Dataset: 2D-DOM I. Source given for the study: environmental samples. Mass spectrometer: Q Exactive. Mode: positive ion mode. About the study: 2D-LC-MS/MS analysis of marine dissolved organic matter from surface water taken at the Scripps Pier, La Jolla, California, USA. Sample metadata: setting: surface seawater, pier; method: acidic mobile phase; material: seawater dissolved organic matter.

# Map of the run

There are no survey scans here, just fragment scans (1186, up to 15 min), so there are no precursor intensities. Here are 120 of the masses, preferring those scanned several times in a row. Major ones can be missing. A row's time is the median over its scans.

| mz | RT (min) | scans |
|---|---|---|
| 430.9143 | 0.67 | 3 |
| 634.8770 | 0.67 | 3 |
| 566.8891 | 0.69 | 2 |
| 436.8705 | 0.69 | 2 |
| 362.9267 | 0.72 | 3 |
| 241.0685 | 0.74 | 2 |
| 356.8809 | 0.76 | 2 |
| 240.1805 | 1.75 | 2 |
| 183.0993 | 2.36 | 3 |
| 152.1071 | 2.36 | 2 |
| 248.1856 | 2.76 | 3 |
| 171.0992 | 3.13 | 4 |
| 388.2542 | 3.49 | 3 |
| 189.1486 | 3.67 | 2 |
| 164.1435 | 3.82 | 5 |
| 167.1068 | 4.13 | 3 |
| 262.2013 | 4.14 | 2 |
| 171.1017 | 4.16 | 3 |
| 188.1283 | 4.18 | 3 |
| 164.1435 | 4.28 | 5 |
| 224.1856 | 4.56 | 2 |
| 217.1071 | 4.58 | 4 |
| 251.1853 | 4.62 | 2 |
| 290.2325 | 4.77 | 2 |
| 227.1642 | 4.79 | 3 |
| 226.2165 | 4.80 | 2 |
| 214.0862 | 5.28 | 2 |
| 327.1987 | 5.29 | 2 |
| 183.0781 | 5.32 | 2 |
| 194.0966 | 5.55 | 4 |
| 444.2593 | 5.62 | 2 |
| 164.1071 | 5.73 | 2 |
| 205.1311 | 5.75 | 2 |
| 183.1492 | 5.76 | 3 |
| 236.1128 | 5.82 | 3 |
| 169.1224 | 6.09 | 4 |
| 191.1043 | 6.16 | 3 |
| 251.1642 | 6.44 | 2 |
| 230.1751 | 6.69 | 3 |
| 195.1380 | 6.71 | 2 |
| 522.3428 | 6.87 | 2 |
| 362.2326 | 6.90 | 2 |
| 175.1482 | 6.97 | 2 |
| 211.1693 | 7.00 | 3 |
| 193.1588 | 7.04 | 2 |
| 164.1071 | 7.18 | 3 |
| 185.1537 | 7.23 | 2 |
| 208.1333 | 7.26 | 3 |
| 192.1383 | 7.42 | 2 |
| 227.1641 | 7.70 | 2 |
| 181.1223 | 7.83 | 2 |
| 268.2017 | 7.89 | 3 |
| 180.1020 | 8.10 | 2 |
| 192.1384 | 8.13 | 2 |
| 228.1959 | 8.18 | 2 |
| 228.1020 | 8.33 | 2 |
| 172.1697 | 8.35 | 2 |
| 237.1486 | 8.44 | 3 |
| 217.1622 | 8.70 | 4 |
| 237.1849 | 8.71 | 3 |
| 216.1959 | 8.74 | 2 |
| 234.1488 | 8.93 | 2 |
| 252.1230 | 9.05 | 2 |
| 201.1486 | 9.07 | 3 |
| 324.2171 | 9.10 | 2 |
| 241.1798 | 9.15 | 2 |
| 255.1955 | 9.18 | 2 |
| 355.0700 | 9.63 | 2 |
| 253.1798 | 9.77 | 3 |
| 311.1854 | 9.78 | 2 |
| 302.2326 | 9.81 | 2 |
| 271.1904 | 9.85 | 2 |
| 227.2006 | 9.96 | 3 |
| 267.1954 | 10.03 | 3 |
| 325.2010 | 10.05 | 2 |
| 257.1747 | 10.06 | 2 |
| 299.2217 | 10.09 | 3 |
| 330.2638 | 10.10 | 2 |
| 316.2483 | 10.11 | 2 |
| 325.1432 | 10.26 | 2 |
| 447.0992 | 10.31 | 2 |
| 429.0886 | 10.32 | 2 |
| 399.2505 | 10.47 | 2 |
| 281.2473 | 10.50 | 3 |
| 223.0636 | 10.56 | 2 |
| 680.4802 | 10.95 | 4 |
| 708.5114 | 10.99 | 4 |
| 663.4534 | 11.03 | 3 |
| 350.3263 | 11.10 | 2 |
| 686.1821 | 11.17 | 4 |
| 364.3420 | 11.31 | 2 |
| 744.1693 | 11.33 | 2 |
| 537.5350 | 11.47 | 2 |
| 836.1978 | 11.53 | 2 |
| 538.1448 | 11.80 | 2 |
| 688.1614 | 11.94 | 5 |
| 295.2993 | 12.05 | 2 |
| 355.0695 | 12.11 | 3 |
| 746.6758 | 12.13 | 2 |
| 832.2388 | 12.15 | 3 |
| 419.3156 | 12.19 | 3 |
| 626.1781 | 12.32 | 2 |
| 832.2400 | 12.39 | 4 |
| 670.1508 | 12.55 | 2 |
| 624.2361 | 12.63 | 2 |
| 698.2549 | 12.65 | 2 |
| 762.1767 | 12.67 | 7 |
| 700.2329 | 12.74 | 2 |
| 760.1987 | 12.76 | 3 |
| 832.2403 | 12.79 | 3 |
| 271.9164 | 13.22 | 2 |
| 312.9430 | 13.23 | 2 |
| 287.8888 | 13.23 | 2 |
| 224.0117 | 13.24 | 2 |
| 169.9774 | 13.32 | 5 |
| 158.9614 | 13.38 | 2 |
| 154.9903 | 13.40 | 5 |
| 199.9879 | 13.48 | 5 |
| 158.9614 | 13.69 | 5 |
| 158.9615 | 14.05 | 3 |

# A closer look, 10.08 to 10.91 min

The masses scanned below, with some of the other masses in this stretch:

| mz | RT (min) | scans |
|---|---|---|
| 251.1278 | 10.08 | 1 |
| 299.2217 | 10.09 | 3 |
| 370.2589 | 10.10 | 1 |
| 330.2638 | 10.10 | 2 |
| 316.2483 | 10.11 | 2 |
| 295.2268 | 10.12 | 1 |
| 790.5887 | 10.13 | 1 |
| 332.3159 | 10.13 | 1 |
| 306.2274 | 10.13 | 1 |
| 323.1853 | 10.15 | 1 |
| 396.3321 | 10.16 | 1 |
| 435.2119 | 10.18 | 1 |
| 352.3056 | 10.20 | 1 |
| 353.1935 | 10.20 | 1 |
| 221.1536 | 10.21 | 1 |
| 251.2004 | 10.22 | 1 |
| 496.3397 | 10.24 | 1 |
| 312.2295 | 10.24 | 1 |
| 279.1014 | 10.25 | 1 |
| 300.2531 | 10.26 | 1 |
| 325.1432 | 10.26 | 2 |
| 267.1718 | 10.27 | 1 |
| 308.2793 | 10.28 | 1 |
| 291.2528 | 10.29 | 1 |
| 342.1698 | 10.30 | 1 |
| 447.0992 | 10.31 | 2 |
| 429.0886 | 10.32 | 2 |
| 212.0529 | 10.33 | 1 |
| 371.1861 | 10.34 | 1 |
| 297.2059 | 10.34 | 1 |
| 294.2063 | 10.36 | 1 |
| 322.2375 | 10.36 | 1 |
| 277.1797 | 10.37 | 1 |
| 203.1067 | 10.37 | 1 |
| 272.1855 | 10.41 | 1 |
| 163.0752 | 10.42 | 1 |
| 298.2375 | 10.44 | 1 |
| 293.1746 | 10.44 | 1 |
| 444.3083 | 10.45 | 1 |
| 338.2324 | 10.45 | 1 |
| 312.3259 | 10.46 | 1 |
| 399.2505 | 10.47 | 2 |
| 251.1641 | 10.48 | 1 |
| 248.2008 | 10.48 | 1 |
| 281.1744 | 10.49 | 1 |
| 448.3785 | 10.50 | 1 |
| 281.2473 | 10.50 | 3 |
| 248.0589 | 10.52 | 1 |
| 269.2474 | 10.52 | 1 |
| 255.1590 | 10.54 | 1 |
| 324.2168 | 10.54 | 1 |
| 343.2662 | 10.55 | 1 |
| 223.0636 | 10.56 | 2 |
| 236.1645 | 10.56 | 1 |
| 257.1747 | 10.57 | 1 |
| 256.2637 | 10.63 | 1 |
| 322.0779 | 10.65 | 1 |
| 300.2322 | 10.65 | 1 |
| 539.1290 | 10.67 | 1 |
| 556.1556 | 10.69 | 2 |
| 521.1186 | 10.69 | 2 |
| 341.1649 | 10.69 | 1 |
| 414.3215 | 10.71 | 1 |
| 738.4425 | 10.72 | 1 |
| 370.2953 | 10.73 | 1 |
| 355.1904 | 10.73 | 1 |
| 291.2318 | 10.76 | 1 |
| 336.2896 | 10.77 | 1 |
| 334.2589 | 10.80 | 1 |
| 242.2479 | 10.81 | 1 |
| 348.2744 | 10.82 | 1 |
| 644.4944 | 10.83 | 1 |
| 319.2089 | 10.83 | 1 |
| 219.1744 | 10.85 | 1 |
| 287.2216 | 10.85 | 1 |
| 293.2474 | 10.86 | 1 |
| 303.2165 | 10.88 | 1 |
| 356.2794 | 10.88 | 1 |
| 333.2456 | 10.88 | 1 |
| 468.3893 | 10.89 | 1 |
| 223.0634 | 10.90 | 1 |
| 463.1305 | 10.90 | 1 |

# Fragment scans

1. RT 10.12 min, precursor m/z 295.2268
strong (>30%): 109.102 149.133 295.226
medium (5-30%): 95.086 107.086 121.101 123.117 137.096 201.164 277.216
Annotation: Ion formula C18H31O3+; adduct and structure open. (p = 1.00).
Peak assignments: 295.226 precursor; 277.216 C18H29O2+; 201.164 C15H21+; 149.133 C11H17+; 137.096 C9H13O+; 123.117 C9H15+; 121.101 C9H13+; 109.102 C8H13+; 107.086 C8H11+; 95.086 C7H11+

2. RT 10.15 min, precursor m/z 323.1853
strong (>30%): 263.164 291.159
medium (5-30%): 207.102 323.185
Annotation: Likely formula C18H26O5 ([M+H]+, ion C18H27O5+). (p = 0.98).
Peak assignments: 323.185 precursor; 291.159 C17H23O4+; 263.164 C16H23O3+; 207.102 C12H15O3+

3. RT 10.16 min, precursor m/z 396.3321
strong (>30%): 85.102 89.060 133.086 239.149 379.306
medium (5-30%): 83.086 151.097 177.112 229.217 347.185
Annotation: Likely formula C20H42O6 ([M+NH4]+, ion C20H46NO6+). (p = 0.95). Likely class: Organooxygen compounds.
Structure candidates for C20H42O6 [M+NH4]+, most likely first: 2-[2-[2-[2-(2-decoxyethoxy)ethoxy]ethoxy]ethoxy]ethanol, CCCCCCCCCCOCCOCCOCCOCCOCCO 52%; CCCCC(C)CCCCOCCOCCOCCOCCOCCO 6%; CCCCCCC(C)CCOCCOCCOCCOCCOCCO 5%; CC(C)CCCCCCCOCCOCCOCCOCCOCCO 4%; CCCCCC(C)CCCOCCOCCOCCOCCOCCO 4%; other 29%
Peak assignments: 379.306 C20H43O6+; 239.149 C10H23O6+; 177.112 C8H17O4+; 151.097 C6H15O4+; 133.086 C6H13O3+; 89.060 C4H9O2+; 85.102 C6H13+; 83.086 C6H11+

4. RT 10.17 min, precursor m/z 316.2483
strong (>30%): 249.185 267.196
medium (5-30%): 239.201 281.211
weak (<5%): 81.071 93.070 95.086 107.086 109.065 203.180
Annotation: Ion formula C17H34NO4+; adduct and structure open. (p = 1.00).
Peak assignments: 281.211 C17H29O3+; 267.196 C16H27O3+; 249.185 C16H25O2+; 239.201 C15H27O2+; 109.065 C7H9O+; 95.086 C7H11+; 81.071 C6H9+

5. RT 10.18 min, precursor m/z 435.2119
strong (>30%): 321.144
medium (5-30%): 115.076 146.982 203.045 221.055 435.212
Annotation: Likely formula C18H37O8P ([M+Na]+, ion C18H37NaO8P+). (p = 0.98). Likely class: Organic phosphoric acids and derivatives.
Structure candidates for C18H37O8P [M+Na]+, most likely first: bis(2-butoxyethyl) 2-(4-oxobutoxy)ethyl phosphate, CCCCOCCOP(=O)(OCCOCCCC)OCCOCCCC=O 11%; CCCCOCCOP(=O)(OCCOCCCC)OCCOC(=O)CCC (in silico) 8%; CCCCOCCOP(=O)(OCCOCCCC)OCCOC(=O)C(C)C (in silico) 3%; other 78%
Peak assignments: 435.212 precursor; 321.144 C12H27NaO6P+; 221.055 C6H15NaO5P+; 203.045 C6H13NaO4P+; 146.982 C2H5NaO4P+; 115.076 C6H11O2+

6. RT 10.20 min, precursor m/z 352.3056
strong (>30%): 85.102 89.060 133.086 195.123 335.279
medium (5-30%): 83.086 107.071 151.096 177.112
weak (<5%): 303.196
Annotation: Likely formula C18H38O5 ([M+NH4]+, ion C18H42NO5+). (p = 0.97). Likely class: Organooxygen compounds.
Structure candidates for C18H38O5 [M+NH4]+, most likely first: 2-[2-[2-(2-decoxyethoxy)ethoxy]ethoxy]ethanol, CCCCCCCCCCOCCOCCOCCOCCO 37%; 2-[2-[2-[2-(8-methylnonoxy)ethoxy]ethoxy]ethoxy]ethanol, CC(C)CCCCCCCOCCOCCOCCOCCO 5%; other 58%
Peak assignments: 335.279 C18H39O5+; 195.123 C8H19O5+; 151.096 C6H15O4+; 107.071 C4H11O3+; 85.102 C6H13+; 83.086 C6H11+

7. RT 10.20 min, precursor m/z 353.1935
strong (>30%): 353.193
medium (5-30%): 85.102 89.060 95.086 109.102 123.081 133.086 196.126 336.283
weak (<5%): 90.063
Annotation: Likely formula C17H30O6 ([M+Na]+, ion C17H30NaO6+). This scan alone may not settle the call. (p = 0.92).
Peak assignments: 353.193 precursor; 196.126 C15H16+•; 133.086 C6H13O3+; 123.081 C8H11O+; 109.102 C8H13+; 95.086 C7H11+; 89.060 C4H9O2+; 85.102 C6H13+

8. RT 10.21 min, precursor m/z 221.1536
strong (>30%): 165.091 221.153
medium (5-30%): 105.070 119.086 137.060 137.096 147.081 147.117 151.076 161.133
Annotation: Ion formula C14H21O2+; adduct and structure open. (p = 1.00).
Peak assignments: 221.153 precursor; 165.091 C10H13O2+; 161.133 C12H17+; 151.076 C9H11O2+; 147.117 C11H15+; 147.081 C10H11O+; 137.096 C9H13O+; 137.060 C8H9O2+; 119.086 C9H11+; 105.070 C8H9+

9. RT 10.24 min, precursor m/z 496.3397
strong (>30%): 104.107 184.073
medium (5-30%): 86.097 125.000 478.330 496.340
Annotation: LPC 16:0, C24H50NO7P, [M+H]+; lysophosphatidylcholine by its class-specific fragments.
Peak assignments: 496.340 precursor; 478.330 C24H49NO6P+; 184.073 C5H15NO4P+; 125.000 C2H6O4P+; 104.107 C5H14NO+; 86.097 C5H12N+

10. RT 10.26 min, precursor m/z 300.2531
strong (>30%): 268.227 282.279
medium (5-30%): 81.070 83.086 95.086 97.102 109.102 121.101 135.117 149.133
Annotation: Likely formula C17H33NO3 ([M+H]+, ion C17H34NO3+). (p = 0.97).
Peak assignments: 268.227 C16H30NO2+; 149.133 C11H17+; 135.117 C10H15+; 121.101 C9H13+; 109.102 C8H13+; 97.102 C7H13+; 95.086 C7H11+; 83.086 C6H11+; 81.070 C6H9+

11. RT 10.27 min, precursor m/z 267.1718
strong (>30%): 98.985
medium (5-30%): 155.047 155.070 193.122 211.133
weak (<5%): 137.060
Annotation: [M+H]+ of C12H27O4P, probably Tributyl phosphate, CCCCOP(=O)(OCCCC)OCCCC. (p = 0.89). Likely class: Organic phosphoric acids and derivatives.
Structure candidates for C12H27O4P [M+H]+, most likely first: Tributyl phosphate, CCCCOP(=O)(OCCCC)OCCCC 89%; other 11%
Peak assignments: 155.047 C4H12O4P+; 98.985 H4O4P+

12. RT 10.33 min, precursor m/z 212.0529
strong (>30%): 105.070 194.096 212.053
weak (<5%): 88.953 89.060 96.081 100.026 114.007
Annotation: Low-mass fragments fit 89.060 C4H9O2+. No formula scored well. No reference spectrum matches.

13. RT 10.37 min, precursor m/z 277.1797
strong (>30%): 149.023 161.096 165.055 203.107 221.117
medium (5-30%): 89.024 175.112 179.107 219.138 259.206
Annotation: Ion formula C17H25O3+; adduct and structure open. (p = 1.00).
Peak assignments: 221.117 C13H17O3+; 219.138 C14H19O2+; 203.107 C13H15O2+; 179.107 C11H15O2+; 175.112 C12H15O+; 165.055 C9H9O3+; 161.096 C11H13O+; 149.023 C8H5O3+; 89.024 C3H5O3+

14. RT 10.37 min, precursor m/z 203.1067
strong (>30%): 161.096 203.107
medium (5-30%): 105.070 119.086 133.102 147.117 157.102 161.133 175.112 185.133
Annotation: Ion formula C13H15O2+; adduct and structure open. (p = 1.00).
Peak assignments: 203.107 precursor; 175.112 C12H15O+; 161.096 C11H13O+; 157.102 C12H13+; 147.117 C11H15+; 133.102 C10H13+; 119.086 C9H11+; 105.070 C8H9+

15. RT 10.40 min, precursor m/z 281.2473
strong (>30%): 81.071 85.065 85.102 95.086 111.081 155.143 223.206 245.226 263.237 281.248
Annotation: Ion formula C18H33O2+; adduct and structure open. (p = 1.00). Likely class: Fatty Acyls.
Peak assignments: 281.248 precursor; 263.237 C18H31O+; 245.226 C18H29+; 223.206 C15H27O+; 155.143 C10H19O+; 111.081 C7H11O+; 95.086 C7H11+; 85.102 C6H13+; 85.065 C5H9O+; 81.071 C6H9+

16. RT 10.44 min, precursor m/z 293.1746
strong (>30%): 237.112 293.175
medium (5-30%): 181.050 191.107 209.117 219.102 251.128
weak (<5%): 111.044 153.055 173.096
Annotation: Ion formula C17H25O4+; adduct and structure open. (p = 0.99).
Peak assignments: 293.175 precursor; 251.128 C14H19O4+; 237.112 C13H17O4+; 219.102 C13H15O3+; 209.117 C12H17O3+; 191.107 C12H15O2+; 181.050 C9H9O4+; 173.096 C12H13O+; 153.055 C8H9O3+; 111.044 C6H7O2+

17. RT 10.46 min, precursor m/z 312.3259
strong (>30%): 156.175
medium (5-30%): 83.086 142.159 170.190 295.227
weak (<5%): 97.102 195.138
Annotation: Ion formula C20H42NO+; adduct and structure open. (p = 0.99).
Peak assignments: 170.190 C11H24N+; 156.175 C10H22N+; 142.159 C9H20N+; 83.086 C6H11+

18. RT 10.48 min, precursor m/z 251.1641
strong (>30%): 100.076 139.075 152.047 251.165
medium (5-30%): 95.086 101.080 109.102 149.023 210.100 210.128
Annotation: Ion formula C15H23O3+; adduct and structure open. (p = 0.99).
Peak assignments: 251.165 precursor; 152.047 C8H8O3+•; 139.075 C8H11O2+; 109.102 C8H13+; 95.086 C7H11+

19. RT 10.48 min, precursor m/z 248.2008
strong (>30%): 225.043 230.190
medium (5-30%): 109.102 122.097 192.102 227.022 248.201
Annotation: Likely formula C16H25NO ([M+H]+, ion C16H26NO+). (p = 0.98).
Peak assignments: 248.201 precursor; 230.190 C16H24N+; 122.097 C8H12N+; 109.102 C8H13+

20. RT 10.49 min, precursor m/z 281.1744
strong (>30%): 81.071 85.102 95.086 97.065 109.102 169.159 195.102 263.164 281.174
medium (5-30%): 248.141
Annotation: Ion formula C16H25O4+; adduct and structure open. (p = 0.97).
Peak assignments: 281.174 precursor; 263.164 C16H23O3+; 248.141 C15H20O3+•; 195.102 C11H15O3+; 169.159 C11H21O+; 109.102 C8H13+; 97.065 C6H9O+; 95.086 C7H11+; 85.102 C6H13+; 81.071 C6H9+

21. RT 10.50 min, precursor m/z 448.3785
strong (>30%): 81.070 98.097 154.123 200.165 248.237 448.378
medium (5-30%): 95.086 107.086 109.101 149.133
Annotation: Tentative composition C28H50NO3+. (p = 0.88). Likely class: Steroids and steroid derivatives.
Peak assignments: 448.378 precursor; 248.237 C17H30N+; 200.165 C11H22NO2+; 154.123 C9H16NO+; 149.133 C11H17+; 109.101 C8H13+; 107.086 C8H11+; 98.097 C6H12N+; 95.086 C7H11+; 81.070 C6H9+

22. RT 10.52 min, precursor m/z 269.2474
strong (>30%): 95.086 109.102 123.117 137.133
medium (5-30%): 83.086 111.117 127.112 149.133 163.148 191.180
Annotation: Likely formula C17H32O2 ([M+H]+, ion C17H33O2+). (p = 0.83).
Peak assignments: 191.180 C14H23+; 137.133 C10H17+; 127.112 C8H15O+; 123.117 C9H15+; 111.117 C8H15+; 109.102 C8H13+; 95.086 C7H11+; 83.086 C6H11+

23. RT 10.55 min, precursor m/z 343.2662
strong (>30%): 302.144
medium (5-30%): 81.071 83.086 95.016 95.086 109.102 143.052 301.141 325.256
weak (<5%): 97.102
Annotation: Mass differences fit H2O to 325.256. Low-mass fragments fit 109.102 C8H13+, 95.086 C7H11+, 83.086 C6H11+, 81.071 C6H9+. No formula scored well. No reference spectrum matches.

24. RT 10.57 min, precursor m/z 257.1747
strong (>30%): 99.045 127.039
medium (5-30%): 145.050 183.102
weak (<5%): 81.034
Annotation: Likely formula C14H24O4 ([M+H]+, ion C14H25O4+). (p = 0.98).
Peak assignments: 183.102 C10H15O3+; 145.050 C6H9O4+; 127.039 C6H7O3+; 99.045 C5H7O2+

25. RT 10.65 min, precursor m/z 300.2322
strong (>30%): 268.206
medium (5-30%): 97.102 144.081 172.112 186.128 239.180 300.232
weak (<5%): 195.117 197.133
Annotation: Ion formula C20H30NO+; adduct and structure open. (p = 1.00).
Peak assignments: 300.232 precursor; 268.206 C19H26N+; 239.180 C18H23+; 197.133 C15H17+; 186.128 C13H16N+; 172.112 C12H14N+; 144.081 C10H10N+; 97.102 C7H13+

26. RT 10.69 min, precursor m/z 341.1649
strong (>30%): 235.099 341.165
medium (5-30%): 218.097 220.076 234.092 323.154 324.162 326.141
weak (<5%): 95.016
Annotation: Ion formula C23H21N2O+; adduct and structure open. (p = 0.99).
Peak assignments: 341.165 precursor; 324.162 C23H20N2+•; 323.154 C23H19N2+; 235.099 C16H13NO+•; 234.092 C16H12NO+; 220.076 C15H10NO+; 218.097 C16H12N+

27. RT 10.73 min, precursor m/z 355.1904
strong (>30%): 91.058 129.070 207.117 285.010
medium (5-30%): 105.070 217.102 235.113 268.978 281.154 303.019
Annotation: Likely formula C22H26O4 ([M+H]+, ion C22H27O4+). (p = 0.97).
Structure candidates for C22H26O4 [M+H]+, most likely first: CCOC(=O)C(CCC(C(=O)OCC)c1ccccc1)c1ccccc1 (in silico) 10%; other 90%
Peak assignments: 281.154 C19H21O2+; 207.117 C16H15+; 129.070 C10H9+; 105.070 C8H9+

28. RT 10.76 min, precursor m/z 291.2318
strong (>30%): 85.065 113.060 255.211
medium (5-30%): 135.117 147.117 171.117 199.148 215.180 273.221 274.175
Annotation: Ion formula C19H31O2+; adduct and structure open. (p = 1.00).
Peak assignments: 273.221 C19H29O+; 255.211 C19H27+; 215.180 C16H23+; 147.117 C11H15+; 135.117 C10H15+; 113.060 C6H9O2+; 85.065 C5H9O+

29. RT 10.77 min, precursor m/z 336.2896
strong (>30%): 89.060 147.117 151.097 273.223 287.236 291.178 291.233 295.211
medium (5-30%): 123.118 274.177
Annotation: Ion formula C21H38NO2+; adduct and structure open. (p = 0.96).
Peak assignments: 291.233 C19H31O2+; 273.223 C19H29O+; 147.117 C11H15+; 123.118 C9H15+

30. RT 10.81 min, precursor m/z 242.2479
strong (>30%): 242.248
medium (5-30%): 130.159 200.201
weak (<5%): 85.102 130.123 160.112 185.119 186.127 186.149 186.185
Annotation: Ion formula C15H32NO+; adduct and structure open. (p = 0.95).
Peak assignments: 242.248 precursor; 200.201 C12H26NO+; 186.185 C11H24NO+; 130.159 C8H20N+; 130.123 C7H16NO+; 85.102 C6H13+

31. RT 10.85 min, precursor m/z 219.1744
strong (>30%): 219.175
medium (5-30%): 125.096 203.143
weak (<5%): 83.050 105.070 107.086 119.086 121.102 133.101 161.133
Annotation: Ion formula C15H23O+; adduct and structure open. (p = 1.00). Likely class: Benzene and substituted derivatives.
Peak assignments: 219.175 precursor; 203.143 C14H19O+; 161.133 C12H17+; 133.101 C10H13+; 125.096 C8H13O+; 121.102 C9H13+; 119.086 C9H11+; 107.086 C8H11+; 105.070 C8H9+; 83.050 C5H7O+

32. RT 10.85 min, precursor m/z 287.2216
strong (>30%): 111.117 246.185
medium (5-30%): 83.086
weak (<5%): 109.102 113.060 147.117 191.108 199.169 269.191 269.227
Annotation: Likely formula C16H30O4 ([M+H]+, ion C16H31O4+). (p = 0.94).
Structure candidates for C16H30O4 [M+H]+, most likely first: 2,2,4-Trimethyl-1,3-pentadienol diisobutyrate, CC(C)C(=O)OCC(C)(C)C(OC(=O)C(C)C)C(C)C 47%; 2,4,4-trimethylpentane-1,3-diyl bis(2-methylpropanoate), CC(C)C(=O)OCC(C)C(OC(=O)C(C)C)C(C)(C)C 12%; CC(COC(=O)C(C)C)CC(C)(C)COC(=O)C(C)C 4%; (3-butanoyloxy-2,2,4-trimethylpentyl) butanoate, CCCC(=O)OCC(C)(C)C(OC(=O)CCC)C(C)C 4%; other 33%
Peak assignments: 199.169 C12H23O2+; 111.117 C8H15+; 83.086 C6H11+

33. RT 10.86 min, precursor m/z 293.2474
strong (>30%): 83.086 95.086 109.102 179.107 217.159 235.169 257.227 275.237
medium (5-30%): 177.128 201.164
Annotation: Likely formula C19H32O2 ([M+H]+, ion C19H33O2+). (p = 0.82).
Peak assignments: 275.237 C19H31O+; 257.227 C19H29+; 235.169 C15H23O2+; 179.107 C11H15O2+; 177.128 C12H17O+; 109.102 C8H13+; 95.086 C7H11+; 83.086 C6H11+

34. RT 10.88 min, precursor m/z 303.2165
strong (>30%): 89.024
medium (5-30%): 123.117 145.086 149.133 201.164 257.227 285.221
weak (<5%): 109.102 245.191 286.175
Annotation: Likely formula C16H30O5 ([M+H]+, ion C16H31O5+). (p = 0.94).
Peak assignments: 201.164 C15H21+; 149.133 C11H17+; 145.086 C7H13O3+; 123.117 C9H15+; 109.102 C8H13+; 89.024 C3H5O3+

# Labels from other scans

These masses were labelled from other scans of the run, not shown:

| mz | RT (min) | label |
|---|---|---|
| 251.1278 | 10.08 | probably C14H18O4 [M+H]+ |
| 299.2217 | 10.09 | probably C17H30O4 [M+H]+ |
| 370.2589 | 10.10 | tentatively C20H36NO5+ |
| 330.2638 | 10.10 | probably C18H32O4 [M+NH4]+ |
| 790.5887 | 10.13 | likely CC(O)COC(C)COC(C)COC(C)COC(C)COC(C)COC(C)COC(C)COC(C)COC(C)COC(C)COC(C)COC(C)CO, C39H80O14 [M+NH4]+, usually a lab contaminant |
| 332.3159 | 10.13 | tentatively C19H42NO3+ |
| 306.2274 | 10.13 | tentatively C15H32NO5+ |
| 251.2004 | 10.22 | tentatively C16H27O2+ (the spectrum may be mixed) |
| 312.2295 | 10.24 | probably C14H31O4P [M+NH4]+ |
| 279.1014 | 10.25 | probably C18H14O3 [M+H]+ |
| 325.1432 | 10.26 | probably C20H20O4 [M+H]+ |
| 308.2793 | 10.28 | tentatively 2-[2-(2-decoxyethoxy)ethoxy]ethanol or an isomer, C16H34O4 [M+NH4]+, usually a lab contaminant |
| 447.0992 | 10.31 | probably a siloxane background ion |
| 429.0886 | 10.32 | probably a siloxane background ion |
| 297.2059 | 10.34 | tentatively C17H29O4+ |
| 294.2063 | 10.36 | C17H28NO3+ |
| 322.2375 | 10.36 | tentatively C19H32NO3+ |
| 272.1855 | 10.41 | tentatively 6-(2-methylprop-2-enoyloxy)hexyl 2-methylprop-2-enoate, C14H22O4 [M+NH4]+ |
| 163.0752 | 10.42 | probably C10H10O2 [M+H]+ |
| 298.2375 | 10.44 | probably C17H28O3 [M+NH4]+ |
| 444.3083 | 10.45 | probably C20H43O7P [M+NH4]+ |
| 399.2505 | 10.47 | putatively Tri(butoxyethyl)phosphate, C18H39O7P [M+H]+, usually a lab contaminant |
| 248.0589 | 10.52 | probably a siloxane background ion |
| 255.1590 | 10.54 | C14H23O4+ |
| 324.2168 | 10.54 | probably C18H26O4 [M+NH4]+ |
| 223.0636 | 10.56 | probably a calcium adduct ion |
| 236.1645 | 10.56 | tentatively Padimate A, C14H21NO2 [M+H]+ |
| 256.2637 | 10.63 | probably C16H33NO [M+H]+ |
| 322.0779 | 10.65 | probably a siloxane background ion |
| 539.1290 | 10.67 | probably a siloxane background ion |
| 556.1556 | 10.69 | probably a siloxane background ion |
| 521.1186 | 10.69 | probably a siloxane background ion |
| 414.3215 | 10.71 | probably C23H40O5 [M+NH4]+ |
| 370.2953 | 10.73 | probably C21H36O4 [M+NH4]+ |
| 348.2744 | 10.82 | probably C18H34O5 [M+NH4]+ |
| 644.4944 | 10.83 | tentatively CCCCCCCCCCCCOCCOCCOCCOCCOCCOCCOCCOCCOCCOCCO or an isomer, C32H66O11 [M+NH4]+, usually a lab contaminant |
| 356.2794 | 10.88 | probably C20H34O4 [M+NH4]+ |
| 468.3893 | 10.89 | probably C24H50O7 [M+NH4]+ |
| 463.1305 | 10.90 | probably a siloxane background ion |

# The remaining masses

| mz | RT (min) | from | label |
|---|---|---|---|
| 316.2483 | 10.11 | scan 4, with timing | probably [M+NH4]+ of the molecule that gives 299.2217 (C17H30O4) |
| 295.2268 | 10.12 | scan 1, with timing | probably [M+H-H2O]+ of the molecule that gives 330.2638 (C18H32O4) |
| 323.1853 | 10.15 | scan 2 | probably C18H26O5 [M+H]+ |
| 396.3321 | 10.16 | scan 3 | probably C20H42O6 [M+NH4]+ |
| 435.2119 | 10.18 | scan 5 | probably C18H37O8P [M+Na]+ |
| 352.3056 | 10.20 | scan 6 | probably C18H38O5 [M+NH4]+ |
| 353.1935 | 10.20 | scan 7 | probably C17H30O6 [M+Na]+ |
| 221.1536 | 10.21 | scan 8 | C14H21O2+ |
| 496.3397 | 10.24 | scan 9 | LPC 16:0, C24H50NO7P [M+H]+ |
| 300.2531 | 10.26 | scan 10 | probably C17H33NO3 [M+H]+ |
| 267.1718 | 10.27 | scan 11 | likely Tributyl phosphate, C12H27O4P [M+H]+, usually a lab contaminant |
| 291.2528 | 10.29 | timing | probably [M+H]+ of the molecule that gives 308.2793 (tentatively 2-[2-(2-decoxyethoxy)ethoxy]ethanol or an isomer), usually a lab contaminant |
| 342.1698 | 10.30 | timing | probably [M+NH4]+ of the molecule that gives 325.1432 (C20H20O4) |
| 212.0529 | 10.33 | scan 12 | no label |
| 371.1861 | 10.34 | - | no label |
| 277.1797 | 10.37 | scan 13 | C17H25O3+ |
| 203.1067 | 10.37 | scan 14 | C13H15O2+ |
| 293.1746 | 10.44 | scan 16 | C17H25O4+ |
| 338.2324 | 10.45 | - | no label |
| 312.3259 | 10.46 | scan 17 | C20H42NO+ |
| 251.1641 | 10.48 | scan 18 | C15H23O3+ |
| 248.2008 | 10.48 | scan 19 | probably C16H25NO [M+H]+ |
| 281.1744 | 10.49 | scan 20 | C16H25O4+ |
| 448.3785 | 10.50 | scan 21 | tentatively C28H50NO3+ |
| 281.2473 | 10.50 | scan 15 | C18H33O2+ |
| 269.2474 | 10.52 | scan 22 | probably C17H32O2 [M+H]+ |
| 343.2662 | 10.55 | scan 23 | no label |
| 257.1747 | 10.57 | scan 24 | probably C14H24O4 [M+H]+ |
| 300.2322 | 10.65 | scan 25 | C20H30NO+ |
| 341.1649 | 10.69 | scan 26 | C23H21N2O+ |
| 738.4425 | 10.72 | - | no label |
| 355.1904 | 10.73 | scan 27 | probably C22H26O4 [M+H]+ |
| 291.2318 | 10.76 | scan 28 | C19H31O2+ |
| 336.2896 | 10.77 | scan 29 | C21H38NO2+ |
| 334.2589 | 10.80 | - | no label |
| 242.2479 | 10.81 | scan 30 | C15H32NO+ |
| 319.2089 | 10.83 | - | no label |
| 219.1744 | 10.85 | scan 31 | C15H23O+ |
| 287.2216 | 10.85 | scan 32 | probably C16H30O4 [M+H]+ |
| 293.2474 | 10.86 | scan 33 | probably C19H32O2 [M+H]+ |
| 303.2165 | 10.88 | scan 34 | probably C16H30O5 [M+H]+ |
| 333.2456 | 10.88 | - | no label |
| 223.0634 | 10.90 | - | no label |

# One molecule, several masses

- At 10.09 min, 2 masses probably come from one molecule, C17H30O4: 299.2217 [M+H]+ and 316.2483 [M+NH4]+.
- At 10.10 min, 2 masses probably come from one molecule, C18H32O4: 330.2638 [M+NH4]+ and 295.2268 [M+H-H2O]+.
- At 10.26 min, 2 masses probably come from one molecule, C20H20O4: 325.1432 [M+H]+ and 342.1698 [M+NH4]+.
- At 10.28 min, 2 masses probably come from one molecule, tentatively 2-[2-(2-decoxyethoxy)ethoxy]ethanol or an isomer (C16H34O4), usually a lab contaminant: 308.2793 [M+NH4]+ and 291.2528 [M+H]+.